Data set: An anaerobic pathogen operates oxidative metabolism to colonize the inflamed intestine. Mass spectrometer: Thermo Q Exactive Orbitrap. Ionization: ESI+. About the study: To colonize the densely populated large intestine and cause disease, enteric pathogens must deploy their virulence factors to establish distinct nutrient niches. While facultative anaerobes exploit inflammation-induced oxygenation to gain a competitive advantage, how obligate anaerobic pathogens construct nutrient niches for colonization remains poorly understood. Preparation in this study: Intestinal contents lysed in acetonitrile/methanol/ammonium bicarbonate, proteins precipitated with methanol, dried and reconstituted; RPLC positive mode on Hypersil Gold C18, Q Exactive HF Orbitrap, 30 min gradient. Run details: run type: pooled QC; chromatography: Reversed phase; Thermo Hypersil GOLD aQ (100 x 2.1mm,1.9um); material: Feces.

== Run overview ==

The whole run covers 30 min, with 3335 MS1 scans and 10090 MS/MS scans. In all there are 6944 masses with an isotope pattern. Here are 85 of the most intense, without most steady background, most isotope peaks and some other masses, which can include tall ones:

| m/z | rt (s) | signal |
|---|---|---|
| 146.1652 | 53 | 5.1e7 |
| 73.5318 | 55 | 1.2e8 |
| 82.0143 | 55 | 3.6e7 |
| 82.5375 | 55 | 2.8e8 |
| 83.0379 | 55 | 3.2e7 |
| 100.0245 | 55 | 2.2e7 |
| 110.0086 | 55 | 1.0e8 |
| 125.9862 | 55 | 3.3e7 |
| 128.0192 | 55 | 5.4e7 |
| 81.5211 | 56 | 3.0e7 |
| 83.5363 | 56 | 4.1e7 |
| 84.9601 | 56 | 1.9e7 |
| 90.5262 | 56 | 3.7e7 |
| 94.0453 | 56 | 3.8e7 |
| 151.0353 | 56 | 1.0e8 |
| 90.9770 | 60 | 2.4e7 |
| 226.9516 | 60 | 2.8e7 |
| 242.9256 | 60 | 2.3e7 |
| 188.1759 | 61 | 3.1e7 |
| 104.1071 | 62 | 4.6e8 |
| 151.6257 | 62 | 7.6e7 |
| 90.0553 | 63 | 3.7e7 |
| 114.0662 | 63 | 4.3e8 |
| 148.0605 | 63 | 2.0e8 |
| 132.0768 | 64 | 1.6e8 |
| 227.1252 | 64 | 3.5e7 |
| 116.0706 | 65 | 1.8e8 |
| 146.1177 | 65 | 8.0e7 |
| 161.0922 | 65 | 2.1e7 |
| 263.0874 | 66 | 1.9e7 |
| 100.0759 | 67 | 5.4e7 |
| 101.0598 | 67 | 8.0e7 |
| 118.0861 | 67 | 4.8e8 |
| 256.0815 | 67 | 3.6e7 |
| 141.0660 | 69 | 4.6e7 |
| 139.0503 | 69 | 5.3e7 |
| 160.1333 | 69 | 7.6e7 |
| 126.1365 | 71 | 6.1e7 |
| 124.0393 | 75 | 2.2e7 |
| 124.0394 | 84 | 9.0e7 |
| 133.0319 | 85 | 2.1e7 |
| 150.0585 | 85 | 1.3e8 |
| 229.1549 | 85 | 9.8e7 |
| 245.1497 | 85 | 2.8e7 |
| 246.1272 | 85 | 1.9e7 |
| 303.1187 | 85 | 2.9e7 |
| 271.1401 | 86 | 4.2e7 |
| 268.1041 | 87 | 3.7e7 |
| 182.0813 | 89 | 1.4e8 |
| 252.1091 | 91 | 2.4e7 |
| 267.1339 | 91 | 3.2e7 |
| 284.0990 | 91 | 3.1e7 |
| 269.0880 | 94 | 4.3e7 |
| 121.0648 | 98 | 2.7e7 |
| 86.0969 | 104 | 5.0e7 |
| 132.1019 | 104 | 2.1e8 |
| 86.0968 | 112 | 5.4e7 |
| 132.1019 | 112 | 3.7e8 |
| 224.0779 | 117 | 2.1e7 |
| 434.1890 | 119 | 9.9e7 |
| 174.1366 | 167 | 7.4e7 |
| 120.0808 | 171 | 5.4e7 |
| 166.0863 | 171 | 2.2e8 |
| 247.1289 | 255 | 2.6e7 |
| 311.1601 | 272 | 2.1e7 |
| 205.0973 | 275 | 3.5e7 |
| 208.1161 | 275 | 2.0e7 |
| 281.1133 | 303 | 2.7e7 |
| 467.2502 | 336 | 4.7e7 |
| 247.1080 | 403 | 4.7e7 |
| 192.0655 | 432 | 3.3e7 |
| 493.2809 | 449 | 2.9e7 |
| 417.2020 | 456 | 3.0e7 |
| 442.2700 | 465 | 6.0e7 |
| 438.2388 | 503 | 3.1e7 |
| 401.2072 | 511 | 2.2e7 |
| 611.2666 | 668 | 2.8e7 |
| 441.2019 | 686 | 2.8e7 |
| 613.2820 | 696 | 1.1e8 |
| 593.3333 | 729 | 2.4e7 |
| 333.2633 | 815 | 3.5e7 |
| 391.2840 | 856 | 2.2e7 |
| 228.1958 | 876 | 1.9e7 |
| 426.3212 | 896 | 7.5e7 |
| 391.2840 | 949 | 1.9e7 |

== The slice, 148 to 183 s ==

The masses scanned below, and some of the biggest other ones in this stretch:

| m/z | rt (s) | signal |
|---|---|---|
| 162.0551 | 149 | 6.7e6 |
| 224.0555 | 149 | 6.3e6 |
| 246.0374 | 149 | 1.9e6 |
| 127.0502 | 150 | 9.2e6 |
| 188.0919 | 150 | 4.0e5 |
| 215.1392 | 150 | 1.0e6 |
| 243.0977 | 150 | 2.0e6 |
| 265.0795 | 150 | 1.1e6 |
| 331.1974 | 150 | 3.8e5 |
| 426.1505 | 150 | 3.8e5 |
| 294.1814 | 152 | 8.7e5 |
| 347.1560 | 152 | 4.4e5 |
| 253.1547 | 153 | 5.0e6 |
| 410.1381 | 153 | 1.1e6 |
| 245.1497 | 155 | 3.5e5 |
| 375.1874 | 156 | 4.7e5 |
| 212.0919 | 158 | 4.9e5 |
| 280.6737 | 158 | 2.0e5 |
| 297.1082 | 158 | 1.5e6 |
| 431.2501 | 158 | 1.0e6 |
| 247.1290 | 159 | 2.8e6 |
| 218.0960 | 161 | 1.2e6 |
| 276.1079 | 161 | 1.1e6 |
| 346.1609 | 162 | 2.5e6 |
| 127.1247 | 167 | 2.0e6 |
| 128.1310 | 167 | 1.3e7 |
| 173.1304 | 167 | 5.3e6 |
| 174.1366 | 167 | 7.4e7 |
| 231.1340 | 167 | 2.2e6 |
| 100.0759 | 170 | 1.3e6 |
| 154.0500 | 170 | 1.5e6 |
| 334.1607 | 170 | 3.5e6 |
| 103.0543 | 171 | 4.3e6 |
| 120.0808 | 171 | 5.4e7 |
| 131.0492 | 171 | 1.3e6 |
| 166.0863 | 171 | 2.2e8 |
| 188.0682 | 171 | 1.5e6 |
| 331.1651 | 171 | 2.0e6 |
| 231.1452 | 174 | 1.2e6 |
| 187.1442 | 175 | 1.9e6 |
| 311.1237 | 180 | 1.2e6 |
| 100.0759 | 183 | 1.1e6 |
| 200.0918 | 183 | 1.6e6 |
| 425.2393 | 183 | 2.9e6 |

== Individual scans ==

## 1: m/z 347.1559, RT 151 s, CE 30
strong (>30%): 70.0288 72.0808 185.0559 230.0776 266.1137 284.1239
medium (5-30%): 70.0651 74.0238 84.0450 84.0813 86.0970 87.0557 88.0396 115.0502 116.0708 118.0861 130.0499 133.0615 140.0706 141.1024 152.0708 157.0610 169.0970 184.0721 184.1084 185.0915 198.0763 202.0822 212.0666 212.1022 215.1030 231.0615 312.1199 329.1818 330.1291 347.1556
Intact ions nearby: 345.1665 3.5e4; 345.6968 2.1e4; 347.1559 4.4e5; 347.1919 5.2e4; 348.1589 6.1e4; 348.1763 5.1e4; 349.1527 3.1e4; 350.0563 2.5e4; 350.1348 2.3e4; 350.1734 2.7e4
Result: C13H23N4O7+; most likely C13H22N4O7 as [M+H]+. No structure assigned. (p = 0.98).
Assigned peaks:
- m/z 70.0288 C3H4NO+
- m/z 70.0651 C4H8N+
- m/z 72.0808 C4H10N+
- m/z 74.0238 C2H4NO2+
- m/z 84.0450 C4H6NO+
- m/z 84.0813 C5H10N+
- m/z 86.0970 C5H12N+
- m/z 87.0557 C3H7N2O+
- m/z 88.0396 C3H6NO2+
- m/z 115.0502 C4H7N2O2+
- m/z 116.0708 C5H10NO2+
- m/z 118.0861 C5H12NO2+
- m/z 130.0499 C5H8NO3+
- m/z 133.0615 C4H9N2O3+
- m/z 140.0706 C7H10NO2+
- m/z 141.1024 C7H13N2O+
- m/z 152.0708 C8H10NO2+ (C5H13N3O5 lost)
- m/z 157.0610 C6H9N2O3+ (C7H14N2O4 lost)
- m/z 169.0970 C8H13N2O2+ (C5H10N2O5 lost)
- m/z 184.1084 C8H14N3O2+ (C5H9NO5 lost)
- m/z 185.0559 C7H9N2O4+ (C6H14N2O3 lost)
- m/z 185.0915 C8H13N2O3+ (C5H10N2O4 lost)
- m/z 198.0763 C9H12NO4+ (C4H11N3O3 lost)
- m/z 202.0822 C7H12N3O4+ (C6H11NO3 lost)
- m/z 212.0666 C8H10N3O4+ (C5H13NO3 lost)
- m/z 212.1022 C9H14N3O3+ (C4H9NO4 lost)
- m/z 215.1030 C9H15N2O4+ (C4H8N2O3 lost)
- m/z 230.0776 C8H12N3O5+ (C5H11NO2 lost)
- m/z 231.0615 C8H11N2O6+ (C5H12N2O lost)
- m/z 266.1137 C12H16N3O4+
- m/z 284.1239 C12H18N3O5+ (CH5NO2 lost)
- m/z 312.1199 C13H18N3O6+ (H2O + NH3 lost)
- m/z 330.1291 C13H20N3O7+ (NH3 lost)
- m/z 347.1556 C13H23N4O7+ precursor

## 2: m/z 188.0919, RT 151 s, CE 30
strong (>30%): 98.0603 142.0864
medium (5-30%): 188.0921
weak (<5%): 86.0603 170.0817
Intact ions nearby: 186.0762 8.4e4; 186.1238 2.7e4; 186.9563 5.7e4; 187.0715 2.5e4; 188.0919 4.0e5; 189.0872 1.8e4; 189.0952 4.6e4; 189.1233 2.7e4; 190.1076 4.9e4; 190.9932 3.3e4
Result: C8H14NO4+; most likely C8H13NO4 as [M+H]+. No structure assigned. (p = 0.79).
Assigned peaks:
- m/z 98.0603 C5H8NO+ (C3H6O3 lost)
- m/z 142.0864 C7H12NO2+ (CH2O2 lost)
- m/z 188.0921 C8H14NO4+ precursor
Ranked candidates for C8H13NO4 [M+H]+:
- 2-hydroxy-4-(2-oxopyrrolidin-1-yl)butanoic acid, O=C(O)C(O)CCN1CCCC1=O: 0.24
- 2-hydroxy-2-methyl-3-(2-oxopyrrolidin-1-yl)propanoic acid, CC(O)(CN1CCCC1=O)C(=O)O: 0.04
- not listed: 0.72

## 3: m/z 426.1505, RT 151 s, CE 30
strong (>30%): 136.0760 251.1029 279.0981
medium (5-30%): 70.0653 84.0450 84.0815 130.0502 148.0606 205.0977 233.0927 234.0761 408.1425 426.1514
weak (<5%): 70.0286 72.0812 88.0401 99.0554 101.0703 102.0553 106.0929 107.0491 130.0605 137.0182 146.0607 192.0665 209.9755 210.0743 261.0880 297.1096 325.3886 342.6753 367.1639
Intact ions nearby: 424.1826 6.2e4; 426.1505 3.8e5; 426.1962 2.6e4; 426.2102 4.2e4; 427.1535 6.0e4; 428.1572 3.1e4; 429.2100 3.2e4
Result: C18H24N3O9+; most likely C18H23N3O9 as [M+H]+. No structure assigned. (p = 0.88).
Assigned peaks:
- m/z 70.0653 C4H8N+
- m/z 84.0450 C4H6NO+
- m/z 84.0815 C5H10N+
- m/z 102.0553 C4H8NO2+
- m/z 130.0502 C5H8NO3+
- m/z 136.0760 C8H10NO+
- m/z 148.0606 C5H10NO4+
- m/z 192.0665 C10H10NO3+
- m/z 205.0977 C11H13N2O2+
- m/z 233.0927 C12H13N2O3+ (C6H11NO6 lost)
- m/z 234.0761 C12H12NO4+ (C6H12N2O5 lost)
- m/z 251.1029 C12H15N2O4+ (C6H9NO5 lost)
- m/z 279.0981 C13H15N2O5+ (C5H9NO4 lost)
- m/z 426.1514 C18H24N3O9+ precursor
Ranked candidates for C18H23N3O9 [M+H]+:
- Asp-Tyr-Glu, NC(CC(=O)O)C(=O)NC(Cc1ccc(O)cc1)C(=O)NC(CCC(=O)O)C(=O)O: 0.38
- Tyr-Asp-Glu, NC(Cc1ccc(O)cc1)C(=O)NC(CC(=O)O)C(=O)NC(CCC(=O)O)C(=O)O: 0.13
- COC(=O)C(CC(=O)O)NC(=O)C(Cc1ccc(O)cc1)NC(=O)C(N)CC(=O)O (in silico): 0.03
- not listed: 0.46

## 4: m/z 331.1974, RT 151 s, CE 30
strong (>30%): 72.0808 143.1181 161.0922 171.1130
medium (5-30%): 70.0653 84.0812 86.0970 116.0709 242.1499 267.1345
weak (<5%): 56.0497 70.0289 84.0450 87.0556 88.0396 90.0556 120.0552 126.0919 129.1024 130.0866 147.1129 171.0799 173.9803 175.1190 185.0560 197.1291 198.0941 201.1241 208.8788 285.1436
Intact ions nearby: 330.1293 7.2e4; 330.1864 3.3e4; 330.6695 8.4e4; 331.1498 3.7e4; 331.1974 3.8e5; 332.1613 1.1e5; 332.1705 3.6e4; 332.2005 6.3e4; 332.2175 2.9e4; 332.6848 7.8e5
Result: C14H27N4O5+; most likely C14H26N4O5 as [M+H]+. No structure assigned. (p = 0.98).
Assigned peaks:
- m/z 70.0653 C4H8N+
- m/z 72.0808 C4H10N+
- m/z 84.0450 C4H6NO+
- m/z 84.0812 C5H10N+
- m/z 86.0970 C5H12N+
- m/z 116.0709 C5H10NO2+
- m/z 143.1181 C7H15N2O+ (C7H12N2O4 lost)
- m/z 161.0922 C6H13N2O3+ (C8H14N2O2 lost)
- m/z 171.1130 C8H15N2O2+ (C6H12N2O3 lost)
- m/z 175.1190 C6H15N4O2+ (C8H12O3 lost)
- m/z 242.1499 C11H20N3O3+ (C3H7NO2 lost)
- m/z 267.1345 C13H19N2O4+
Ranked candidates for C14H26N4O5 [M+H]+:
- CC(N)C(=O)NC(C(=O)NC(C)C(=O)NC(C)C(=O)O)C(C)C (in silico): 0.20
- CC(NC(=O)C(C)NC(=O)C(C)NC(=O)C(N)C(C)C)C(=O)O (in silico): 0.03
- not listed: 0.77

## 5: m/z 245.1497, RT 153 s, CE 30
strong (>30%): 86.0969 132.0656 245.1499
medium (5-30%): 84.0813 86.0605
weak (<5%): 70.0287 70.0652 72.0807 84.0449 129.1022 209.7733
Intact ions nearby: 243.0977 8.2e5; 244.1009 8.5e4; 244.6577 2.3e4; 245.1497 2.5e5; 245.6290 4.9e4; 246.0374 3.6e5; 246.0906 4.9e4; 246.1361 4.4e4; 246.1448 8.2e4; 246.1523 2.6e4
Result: [M+H]+ of C11H20N2O4; a weak lead is CC(C)CC(N)C(=O)N1CC(O)CC1C(=O)O or something close to it. (p = 0.69).
Assigned peaks:
- m/z 84.0813 C5H10N+ (C6H11NO4 lost)
- m/z 86.0605 C4H8NO+ (C7H13NO3 lost)
- m/z 86.0969 C5H12N+ (C6H9NO4 lost)
- m/z 132.0656 C5H10NO3+ (C6H11NO lost)
- m/z 245.1499 C11H21N2O4+ precursor

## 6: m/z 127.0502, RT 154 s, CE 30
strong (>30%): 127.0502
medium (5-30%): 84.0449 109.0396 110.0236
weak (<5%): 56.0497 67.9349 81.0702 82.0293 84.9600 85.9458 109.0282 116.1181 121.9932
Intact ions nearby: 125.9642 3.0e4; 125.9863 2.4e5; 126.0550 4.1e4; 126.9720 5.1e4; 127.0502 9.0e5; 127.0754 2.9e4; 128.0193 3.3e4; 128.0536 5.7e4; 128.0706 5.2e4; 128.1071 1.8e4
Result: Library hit: Thymine; C5H6N2O2; [M+H]+; Cc1cnc(O)nc1O.
Assigned peaks:
- m/z 56.0497 C3H6N+ (C2HNO2 lost)
- m/z 82.0293 C4H4NO+ (CH3NO lost)
- m/z 84.0449 C4H6NO+ (HNCO lost)
- m/z 109.0396 C5H5N2O+ (H2O lost)
- m/z 110.0236 C5H4NO2+ (NH3 lost)
- m/z 127.0502 C5H7N2O2+ precursor

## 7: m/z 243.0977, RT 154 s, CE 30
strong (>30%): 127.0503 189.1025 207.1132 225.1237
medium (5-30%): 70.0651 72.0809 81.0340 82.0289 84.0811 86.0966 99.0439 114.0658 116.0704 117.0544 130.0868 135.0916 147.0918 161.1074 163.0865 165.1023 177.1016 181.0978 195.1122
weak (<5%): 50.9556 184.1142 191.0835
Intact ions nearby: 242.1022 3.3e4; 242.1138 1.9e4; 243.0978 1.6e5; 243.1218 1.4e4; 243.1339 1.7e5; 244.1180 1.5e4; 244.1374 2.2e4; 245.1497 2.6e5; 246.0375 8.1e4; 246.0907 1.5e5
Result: Tentatively Thymidine, Cc1cn(C2CC(O)C(CO)O2)c(=O)[nH]c1=O (C10H14N2O5, [M+H]+). The spectrum may be mixed.

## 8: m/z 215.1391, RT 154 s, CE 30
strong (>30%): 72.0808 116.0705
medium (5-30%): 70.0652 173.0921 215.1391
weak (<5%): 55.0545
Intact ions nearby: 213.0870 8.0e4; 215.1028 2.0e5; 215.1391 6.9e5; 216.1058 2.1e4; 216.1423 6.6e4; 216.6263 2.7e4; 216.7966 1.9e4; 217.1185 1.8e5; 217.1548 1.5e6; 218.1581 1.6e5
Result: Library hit: Valylproline; C10H18N2O3; [M+H]+; C1CCN(C(=O)C(N)C(C)C)C1C(=O)O.
Assigned peaks:
- m/z 55.0545 C4H7+ (C6H12N2O3 lost)
- m/z 70.0652 C4H8N+ pyrrolinium (proline/pyrrolidine immonium)
- m/z 72.0808 C4H10N+ valine immonium
- m/z 116.0705 C5H10NO2+ from *N1CCCC1C(=O)O
- m/z 215.1391 C10H19N2O3+ precursor

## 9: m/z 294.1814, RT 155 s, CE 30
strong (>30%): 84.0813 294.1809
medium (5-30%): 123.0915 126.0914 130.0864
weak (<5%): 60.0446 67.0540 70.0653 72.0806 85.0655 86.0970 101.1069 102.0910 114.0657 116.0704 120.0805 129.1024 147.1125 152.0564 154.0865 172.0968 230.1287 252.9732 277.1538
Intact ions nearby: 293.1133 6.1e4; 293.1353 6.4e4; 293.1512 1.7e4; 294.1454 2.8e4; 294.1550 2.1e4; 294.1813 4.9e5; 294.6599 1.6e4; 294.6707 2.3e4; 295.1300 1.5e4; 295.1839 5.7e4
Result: Ion formula probably C15H24N3O3+. (p = 0.71). Likely class: Carboxylic acids and derivatives.
Assigned peaks:
- m/z 60.0446 C2H6NO+
- m/z 70.0653 C4H8N+
- m/z 84.0813 C5H10N+
- m/z 85.0655 C5H9O+
- m/z 86.0970 C5H12N+
- m/z 102.0910 C5H12NO+ (C10H12N2O2 lost)
- m/z 123.0915 C7H11N2+ (C8H13NO3 lost)
- m/z 126.0914 C7H12NO+ (C8H12N2O2 lost)
- m/z 129.1024 C6H13N2O+ (C9H11NO2 lost)
- m/z 130.0864 C6H12NO2+ (C9H12N2O lost)
- m/z 147.1125 C6H15N2O2+ (C9H9NO lost)
- m/z 172.0968 C8H14NO3+ (C7H10N2 lost)
- m/z 230.1287 C13H16N3O+
- m/z 294.1809 C15H24N3O3+ precursor

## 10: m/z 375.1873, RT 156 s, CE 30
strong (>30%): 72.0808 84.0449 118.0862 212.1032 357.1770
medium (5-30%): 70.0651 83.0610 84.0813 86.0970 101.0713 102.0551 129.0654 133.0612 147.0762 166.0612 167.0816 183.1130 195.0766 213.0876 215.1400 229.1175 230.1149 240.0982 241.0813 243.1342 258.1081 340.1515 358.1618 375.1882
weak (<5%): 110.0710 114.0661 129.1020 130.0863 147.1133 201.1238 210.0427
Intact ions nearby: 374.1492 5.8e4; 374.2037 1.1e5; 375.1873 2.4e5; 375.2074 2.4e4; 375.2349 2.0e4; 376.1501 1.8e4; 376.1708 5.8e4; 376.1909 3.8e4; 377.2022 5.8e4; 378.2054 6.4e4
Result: [M+H]+ of C15H26N4O7; a weak lead is Gln-Glu-Val, CC(C)C(NC(=O)C(CCC(=O)O)NC(=O)C(N)CCC(N)=O)C(=O)O or something close to it. (p = 0.51).
Assigned peaks:
- m/z 70.0651 C4H8N+
- m/z 72.0808 C4H10N+
- m/z 83.0610 C4H7N2+
- m/z 84.0449 C4H6NO+
- m/z 84.0813 C5H10N+
- m/z 86.0970 C5H12N+
- m/z 101.0713 C4H9N2O+
- m/z 102.0551 C4H8NO2+
- m/z 118.0862 C5H12NO2+
- m/z 129.0654 C5H9N2O2+
- m/z 129.1020 C6H13N2O+
- m/z 133.0612 C4H9N2O3+
- m/z 147.0762 C5H11N2O3+
- m/z 166.0612 C7H8N3O2+
- m/z 167.0816 C8H11N2O2+
- m/z 183.1130 C9H15N2O2+ (C6H12N2O5 lost)
- m/z 195.0766 C9H11N2O3+ (C6H16N2O4 lost)
- m/z 212.1032 C9H14N3O3+ (C6H13NO4 lost)
- m/z 213.0876 C9H13N2O4+ (C6H14N2O3 lost)
- m/z 215.1400 C10H19N2O3+ (C5H8N2O4 lost)
- m/z 229.1175 C10H17N2O4+ (C5H10N2O3 lost)
- m/z 240.0982 C10H14N3O4+ (C5H13NO3 lost)
- m/z 241.0813 C10H13N2O5+ (C5H14N2O2 lost)
- m/z 243.1342 C11H19N2O4+ (C4H8N2O3 lost)
- m/z 258.1081 C10H16N3O5+ (C5H11NO2 lost)
- m/z 340.1515 C15H22N3O6+ (H2O + NH3 lost)
- m/z 357.1770 C15H25N4O6+ (H2O lost)
- m/z 358.1618 C15H24N3O7+ (NH3 lost)
- m/z 375.1882 C15H27N4O7+ precursor
Ranked candidates for C15H26N4O7 [M+H]+:
- Gln-Glu-Val, CC(C)C(NC(=O)C(CCC(=O)O)NC(=O)C(N)CCC(N)=O)C(=O)O: 0.35
- Glu-Gln-Val, CC(C)C(NC(=O)C(CCC(N)=O)NC(=O)C(N)CCC(=O)O)C(=O)O: 0.09
- not listed: 0.56

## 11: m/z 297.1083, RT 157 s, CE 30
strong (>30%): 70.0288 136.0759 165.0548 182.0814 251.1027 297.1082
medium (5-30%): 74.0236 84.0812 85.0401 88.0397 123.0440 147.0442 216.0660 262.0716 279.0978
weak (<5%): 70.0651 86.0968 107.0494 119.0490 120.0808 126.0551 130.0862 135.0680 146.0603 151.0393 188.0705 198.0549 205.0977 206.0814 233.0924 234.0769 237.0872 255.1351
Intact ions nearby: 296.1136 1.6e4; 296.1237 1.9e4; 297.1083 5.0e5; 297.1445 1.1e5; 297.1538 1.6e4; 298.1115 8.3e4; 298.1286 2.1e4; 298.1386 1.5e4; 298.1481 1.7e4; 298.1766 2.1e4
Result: Tentatively NC(CC(=O)NC(Cc1ccc(O)cc1)C(=O)O)C(=O)O (C13H16N2O6, [M+H]+). (p = 0.60).
Assigned peaks:
- m/z 70.0288 C3H4NO+
- m/z 74.0236 C2H4NO2+
- m/z 84.0812 C5H10N+
- m/z 85.0401 C3H5N2O+
- m/z 88.0397 C3H6NO2+
- m/z 119.0490 C8H7O+ (C5H10N2O5 lost)
- m/z 123.0440 C7H7O2+ (C6H10N2O4 lost)
- m/z 126.0551 C6H8NO2+ (C7H9NO4 lost)
- m/z 130.0862 C6H12NO2+ (C7H5NO4 lost)
- m/z 136.0759 C8H10NO+ (C5H7NO5 lost)
- m/z 147.0442 C9H7O2+ (C4H10N2O4 lost)
- m/z 165.0548 C9H9O3+ (C4H8N2O3 lost)
- m/z 182.0814 C9H12NO3+ (C4H5NO3 lost)
- m/z 216.0660 C12H10NO3+
- m/z 251.1027 C12H15N2O4+ (CH2O2 lost)
- m/z 262.0716 C13H12NO5+ (H2O + NH3 lost)
- m/z 279.0978 C13H15N2O5+ (H2O lost)
- m/z 297.1082 C13H17N2O6+ precursor
Ranked candidates for C13H16N2O6 [M+H]+:
- NC(CC(=O)NC(Cc1ccc(O)cc1)C(=O)O)C(=O)O: 0.60
- Aspartyltyrosine, NC(CC(=O)O)C(=O)NC(Cc1ccc(O)cc1)C(=O)O: 0.09
- not listed: 0.31

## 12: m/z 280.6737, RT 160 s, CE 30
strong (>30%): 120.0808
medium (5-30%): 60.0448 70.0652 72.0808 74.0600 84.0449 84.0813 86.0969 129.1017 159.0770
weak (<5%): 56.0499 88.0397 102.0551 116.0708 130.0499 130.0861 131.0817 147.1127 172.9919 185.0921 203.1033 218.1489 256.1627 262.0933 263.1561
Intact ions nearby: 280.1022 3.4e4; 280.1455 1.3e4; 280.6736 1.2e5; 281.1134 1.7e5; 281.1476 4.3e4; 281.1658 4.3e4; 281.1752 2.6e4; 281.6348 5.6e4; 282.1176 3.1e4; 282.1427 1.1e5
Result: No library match. No formula scored well. Small ions: 74.0600 C3H8NO+, 72.0808 C4H10N+, 70.0652 C4H8N+, 60.0448 C2H6NO+. Possible markers: 70.0652 (proline immonium). The spectrum may be mixed.

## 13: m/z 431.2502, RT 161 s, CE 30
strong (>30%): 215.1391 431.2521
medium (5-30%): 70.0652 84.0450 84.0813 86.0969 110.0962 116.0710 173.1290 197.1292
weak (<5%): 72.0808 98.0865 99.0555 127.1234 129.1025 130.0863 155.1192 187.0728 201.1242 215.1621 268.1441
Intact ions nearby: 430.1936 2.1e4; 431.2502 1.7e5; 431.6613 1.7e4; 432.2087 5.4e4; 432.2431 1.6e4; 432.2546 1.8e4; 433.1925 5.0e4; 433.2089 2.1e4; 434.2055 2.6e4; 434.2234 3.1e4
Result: Ion formula probably C19H35N4O7+. This spectrum alone may not be enough to confirm it. (p = 0.66).
Assigned peaks:
- m/z 70.0652 C4H8N+
- m/z 72.0808 C4H10N+
- m/z 84.0450 C4H6NO+
- m/z 84.0813 C5H10N+
- m/z 86.0969 C5H12N+
- m/z 110.0962 C7H12N+
- m/z 116.0710 C5H10NO2+
- m/z 127.1234 C7H15N2+
- m/z 129.1025 C6H13N2O+
- m/z 130.0863 C6H12NO2+
- m/z 173.1290 C8H17N2O2+
- m/z 197.1292 C10H17N2O2+
- m/z 201.1242 C9H17N2O3+
- m/z 215.1391 C10H19N2O3+
- m/z 268.1441 C16H18N3O+
- m/z 431.2521 C19H35N4O7+ precursor

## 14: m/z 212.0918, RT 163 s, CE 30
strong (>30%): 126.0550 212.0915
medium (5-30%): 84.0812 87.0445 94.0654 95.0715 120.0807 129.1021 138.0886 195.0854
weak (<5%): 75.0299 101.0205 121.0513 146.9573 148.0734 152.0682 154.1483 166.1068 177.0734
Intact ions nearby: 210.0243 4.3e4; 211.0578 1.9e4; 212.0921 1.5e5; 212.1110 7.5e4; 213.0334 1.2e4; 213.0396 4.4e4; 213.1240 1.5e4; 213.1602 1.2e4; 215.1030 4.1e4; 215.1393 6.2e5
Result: Ion formula probably C10H14NO4+. (p = 0.65).
Assigned peaks:
- m/z 84.0812 C5H10N+ (C5H4O4 lost)
- m/z 87.0445 C4H7O2+ (C6H7NO2 lost)
- m/z 94.0654 C6H8N+ (C4H6O4 lost)
- m/z 120.0807 C8H10N+ (C2H4O4 lost)
- m/z 126.0550 C6H8NO2+ (C4H6O2 lost)
- m/z 212.0915 C10H14NO4+ precursor

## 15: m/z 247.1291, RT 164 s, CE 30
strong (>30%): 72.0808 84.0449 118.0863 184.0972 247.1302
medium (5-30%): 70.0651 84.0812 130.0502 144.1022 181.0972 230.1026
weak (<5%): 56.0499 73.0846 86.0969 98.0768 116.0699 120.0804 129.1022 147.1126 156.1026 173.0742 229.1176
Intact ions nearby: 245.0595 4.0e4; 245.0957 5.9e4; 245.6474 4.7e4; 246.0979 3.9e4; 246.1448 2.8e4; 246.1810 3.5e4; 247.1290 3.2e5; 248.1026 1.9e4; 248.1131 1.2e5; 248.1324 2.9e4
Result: Tentatively gamma-glutamylvaline, CC(C)C(NC(=O)CCC(N)C(=O)O)C(=O)O (C10H18N2O5, [M+H]+). (p = 0.70).
Assigned peaks:
- m/z 70.0651 C4H8N+ (C6H11NO5 lost)
- m/z 72.0808 C4H10N+ (C6H9NO5 lost)
- m/z 84.0449 C4H6NO+ (C6H13NO4 lost)
- m/z 84.0812 C5H10N+ (C5H9NO5 lost)
- m/z 86.0969 C5H12N+ (C5H7NO5 lost)
- m/z 118.0863 C5H12NO2+ (C5H7NO3 lost)
- m/z 130.0502 C5H8NO3+ (C5H11NO2 lost)
- m/z 144.1022 C7H14NO2+ (C3H5NO3 lost)
- m/z 156.1026 C8H14NO2+ (C2H5NO3 lost)
- m/z 181.0972 C9H13N2O2+
- m/z 184.0972 C9H14NO3+ (CH5NO2 lost)
- m/z 230.1026 C10H16NO5+ (NH3 lost)
- m/z 247.1302 C10H19N2O5+ precursor
Ranked candidates for C10H18N2O5 [M+H]+:
- gamma-glutamylvaline, CC(C)C(NC(=O)CCC(N)C(=O)O)C(=O)O: 0.70
- 2-amino-5-[[(1S)-1-carboxybutyl]amino]-5-oxopentanoic acid, CCCC(NC(=O)CCC(N)C(=O)O)C(=O)O: 0.04
- not listed: 0.26

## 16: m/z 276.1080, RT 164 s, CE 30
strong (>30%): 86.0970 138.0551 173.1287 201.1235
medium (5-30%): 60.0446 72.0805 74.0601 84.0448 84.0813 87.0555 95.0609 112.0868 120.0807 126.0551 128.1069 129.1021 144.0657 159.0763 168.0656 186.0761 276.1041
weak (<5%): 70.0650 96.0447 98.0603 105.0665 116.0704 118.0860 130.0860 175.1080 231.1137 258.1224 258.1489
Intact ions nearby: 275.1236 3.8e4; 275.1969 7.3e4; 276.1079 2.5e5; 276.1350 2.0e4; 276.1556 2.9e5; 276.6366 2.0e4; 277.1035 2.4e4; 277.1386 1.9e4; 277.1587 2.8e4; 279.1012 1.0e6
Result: Ion formula C11H18NO7+; adduct and structure open. (p = 0.97) The spectrum may be mixed.
Assigned peaks:
- m/z 60.0446 C2H6NO+
- m/z 72.0805 C4H10N+
- m/z 74.0601 C3H8NO+
- m/z 84.0448 C4H6NO+ (C7H12O6 lost)
- m/z 84.0813 C5H10N+ (C6H8O7 lost)
- m/z 86.0970 C5H12N+ (C6H6O7 lost)
- m/z 98.0603 C5H8NO+ (C6H10O6 lost)
- m/z 120.0807 C8H10N+ (C3H8O7 lost)
- m/z 126.0551 C6H8NO2+ (C5H10O5 lost)
- m/z 128.1069 C7H14NO+ (C4H4O6 lost)
- m/z 130.0860 C6H12NO2+ (C5H6O5 lost)
- m/z 138.0551 C7H8NO2+ (C4H10O5 lost)
- m/z 144.0657 C6H10NO3+ (C5H8O4 lost)
- m/z 168.0656 C8H10NO3+ (C3H8O4 lost)
- m/z 186.0761 C8H12NO4+ (C3H6O3 lost)

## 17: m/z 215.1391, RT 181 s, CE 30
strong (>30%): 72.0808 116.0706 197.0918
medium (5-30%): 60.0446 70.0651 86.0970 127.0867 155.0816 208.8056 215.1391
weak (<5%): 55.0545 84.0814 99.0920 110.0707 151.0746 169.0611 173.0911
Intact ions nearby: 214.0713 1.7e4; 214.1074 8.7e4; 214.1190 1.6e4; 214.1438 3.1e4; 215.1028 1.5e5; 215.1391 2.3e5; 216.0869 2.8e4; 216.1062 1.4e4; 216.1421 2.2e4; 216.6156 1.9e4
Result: [M+H]+ of C10H18N2O3; a weak lead is Valylproline, CC(C)C(N)C(=O)N1CCCC1C(=O)O or something close to it. (p = 0.62).
Assigned peaks:
- m/z 60.0446 C2H6NO+ (C8H13NO2 lost)
- m/z 70.0651 C4H8N+ (C6H11NO3 lost)
- m/z 72.0808 C4H10N+ (C6H9NO3 lost)
- m/z 84.0814 C5H10N+ (C5H9NO3 lost)
- m/z 86.0970 C5H12N+ (C5H7NO3 lost)
- m/z 116.0706 C5H10NO2+ (C5H9NO lost)
- m/z 127.0867 C6H11N2O+ (C4H8O2 lost)
- m/z 155.0816 C7H11N2O2+ (C3H8O lost)
- m/z 215.1391 C10H19N2O3+ precursor
Ranked candidates for C10H18N2O3 [M+H]+:
- Valylproline, CC(C)C(N)C(=O)N1CCCC1C(=O)O: 0.39
- not listed: 0.61

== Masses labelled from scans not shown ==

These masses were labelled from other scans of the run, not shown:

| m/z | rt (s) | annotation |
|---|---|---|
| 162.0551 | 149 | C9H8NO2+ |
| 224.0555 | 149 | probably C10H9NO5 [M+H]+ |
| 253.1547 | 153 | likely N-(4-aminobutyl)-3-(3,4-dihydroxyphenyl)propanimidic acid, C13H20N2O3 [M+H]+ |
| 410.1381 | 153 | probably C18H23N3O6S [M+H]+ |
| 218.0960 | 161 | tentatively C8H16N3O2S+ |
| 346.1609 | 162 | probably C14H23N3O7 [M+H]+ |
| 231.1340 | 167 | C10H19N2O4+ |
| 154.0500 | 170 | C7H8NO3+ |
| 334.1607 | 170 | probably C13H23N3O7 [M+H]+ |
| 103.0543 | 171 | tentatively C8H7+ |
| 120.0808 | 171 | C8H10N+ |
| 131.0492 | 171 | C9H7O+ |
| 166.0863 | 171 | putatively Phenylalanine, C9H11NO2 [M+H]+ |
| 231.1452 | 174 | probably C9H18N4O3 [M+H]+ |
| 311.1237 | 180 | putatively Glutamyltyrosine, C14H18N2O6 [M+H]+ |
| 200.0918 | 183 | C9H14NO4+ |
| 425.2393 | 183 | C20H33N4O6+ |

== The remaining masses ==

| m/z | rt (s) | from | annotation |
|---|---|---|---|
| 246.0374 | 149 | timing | probably [M+Na]+ of the molecule that gives 224.0555 (C10H9NO5) |
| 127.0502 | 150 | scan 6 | putatively Thymine, C5H6N2O2 [M+H]+ |
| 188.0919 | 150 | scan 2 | probably C8H13NO4 [M+H]+ |
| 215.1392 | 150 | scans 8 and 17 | putatively Valylproline, C10H18N2O3 [M+H]+ |
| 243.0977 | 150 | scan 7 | tentatively Thymidine, C10H14N2O5 [M+H]+ (the spectrum may be mixed) |
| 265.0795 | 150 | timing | probably [M+Na]+ of the molecule that gives 243.0977 (tentatively Thymidine) |
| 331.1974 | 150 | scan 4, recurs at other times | probably C14H26N4O5 [M+H]+ (perhaps background, or a peak's tail) |
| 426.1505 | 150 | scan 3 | probably C18H23N3O9 [M+H]+ |
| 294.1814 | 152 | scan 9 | tentatively C15H24N3O3+ |
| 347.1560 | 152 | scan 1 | probably C13H22N4O7 [M+H]+ |
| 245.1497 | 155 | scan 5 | tentatively CC(C)CC(N)C(=O)N1CC(O)CC1C(=O)O or an isomer, C11H20N2O4 [M+H]+ |
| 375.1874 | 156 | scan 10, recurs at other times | tentatively Gln-Glu-Val or an isomer, C15H26N4O7 [M+H]+ (perhaps background, or a peak's tail) |
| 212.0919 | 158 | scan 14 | tentatively C10H14NO4+ |
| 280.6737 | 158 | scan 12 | unknown |
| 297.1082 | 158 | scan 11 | tentatively NC(CC(=O)NC(Cc1ccc(O)cc1)C(=O)O)C(=O)O, C13H16N2O6 [M+H]+ |
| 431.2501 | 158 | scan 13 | tentatively C19H35N4O7+ |
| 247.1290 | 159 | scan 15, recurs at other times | tentatively gamma-glutamylvaline, C10H18N2O5 [M+H]+ (perhaps background, or a peak's tail) |
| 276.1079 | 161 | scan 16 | C11H18NO7+ (the spectrum may be mixed) |
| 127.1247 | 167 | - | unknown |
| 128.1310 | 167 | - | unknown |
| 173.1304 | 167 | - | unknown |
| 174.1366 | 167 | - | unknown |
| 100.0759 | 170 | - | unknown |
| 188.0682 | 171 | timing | probably [M+Na]+ of the molecule that gives 166.0863 (putatively Phenylalanine) |
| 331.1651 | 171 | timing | probably [2M+H]+ of the molecule that gives 166.0863 (putatively Phenylalanine) |
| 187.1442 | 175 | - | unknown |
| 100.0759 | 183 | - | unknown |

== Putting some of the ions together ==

- At 149 s, 2 masses probably come from one molecule, C10H9NO5: 224.0555 [M+H]+ and 246.0374 [M+Na]+.
- At 150 s, 2 masses probably come from one molecule, tentatively Thymidine (C10H14N2O5): 243.0977 [M+H]+ and 265.0795 [M+Na]+.
- At 171 s, 3 masses probably come from one molecule, putatively Phenylalanine (C9H11NO2): 166.0863 [M+H]+, 188.0682 [M+Na]+ and 331.1651 [2M+H]+.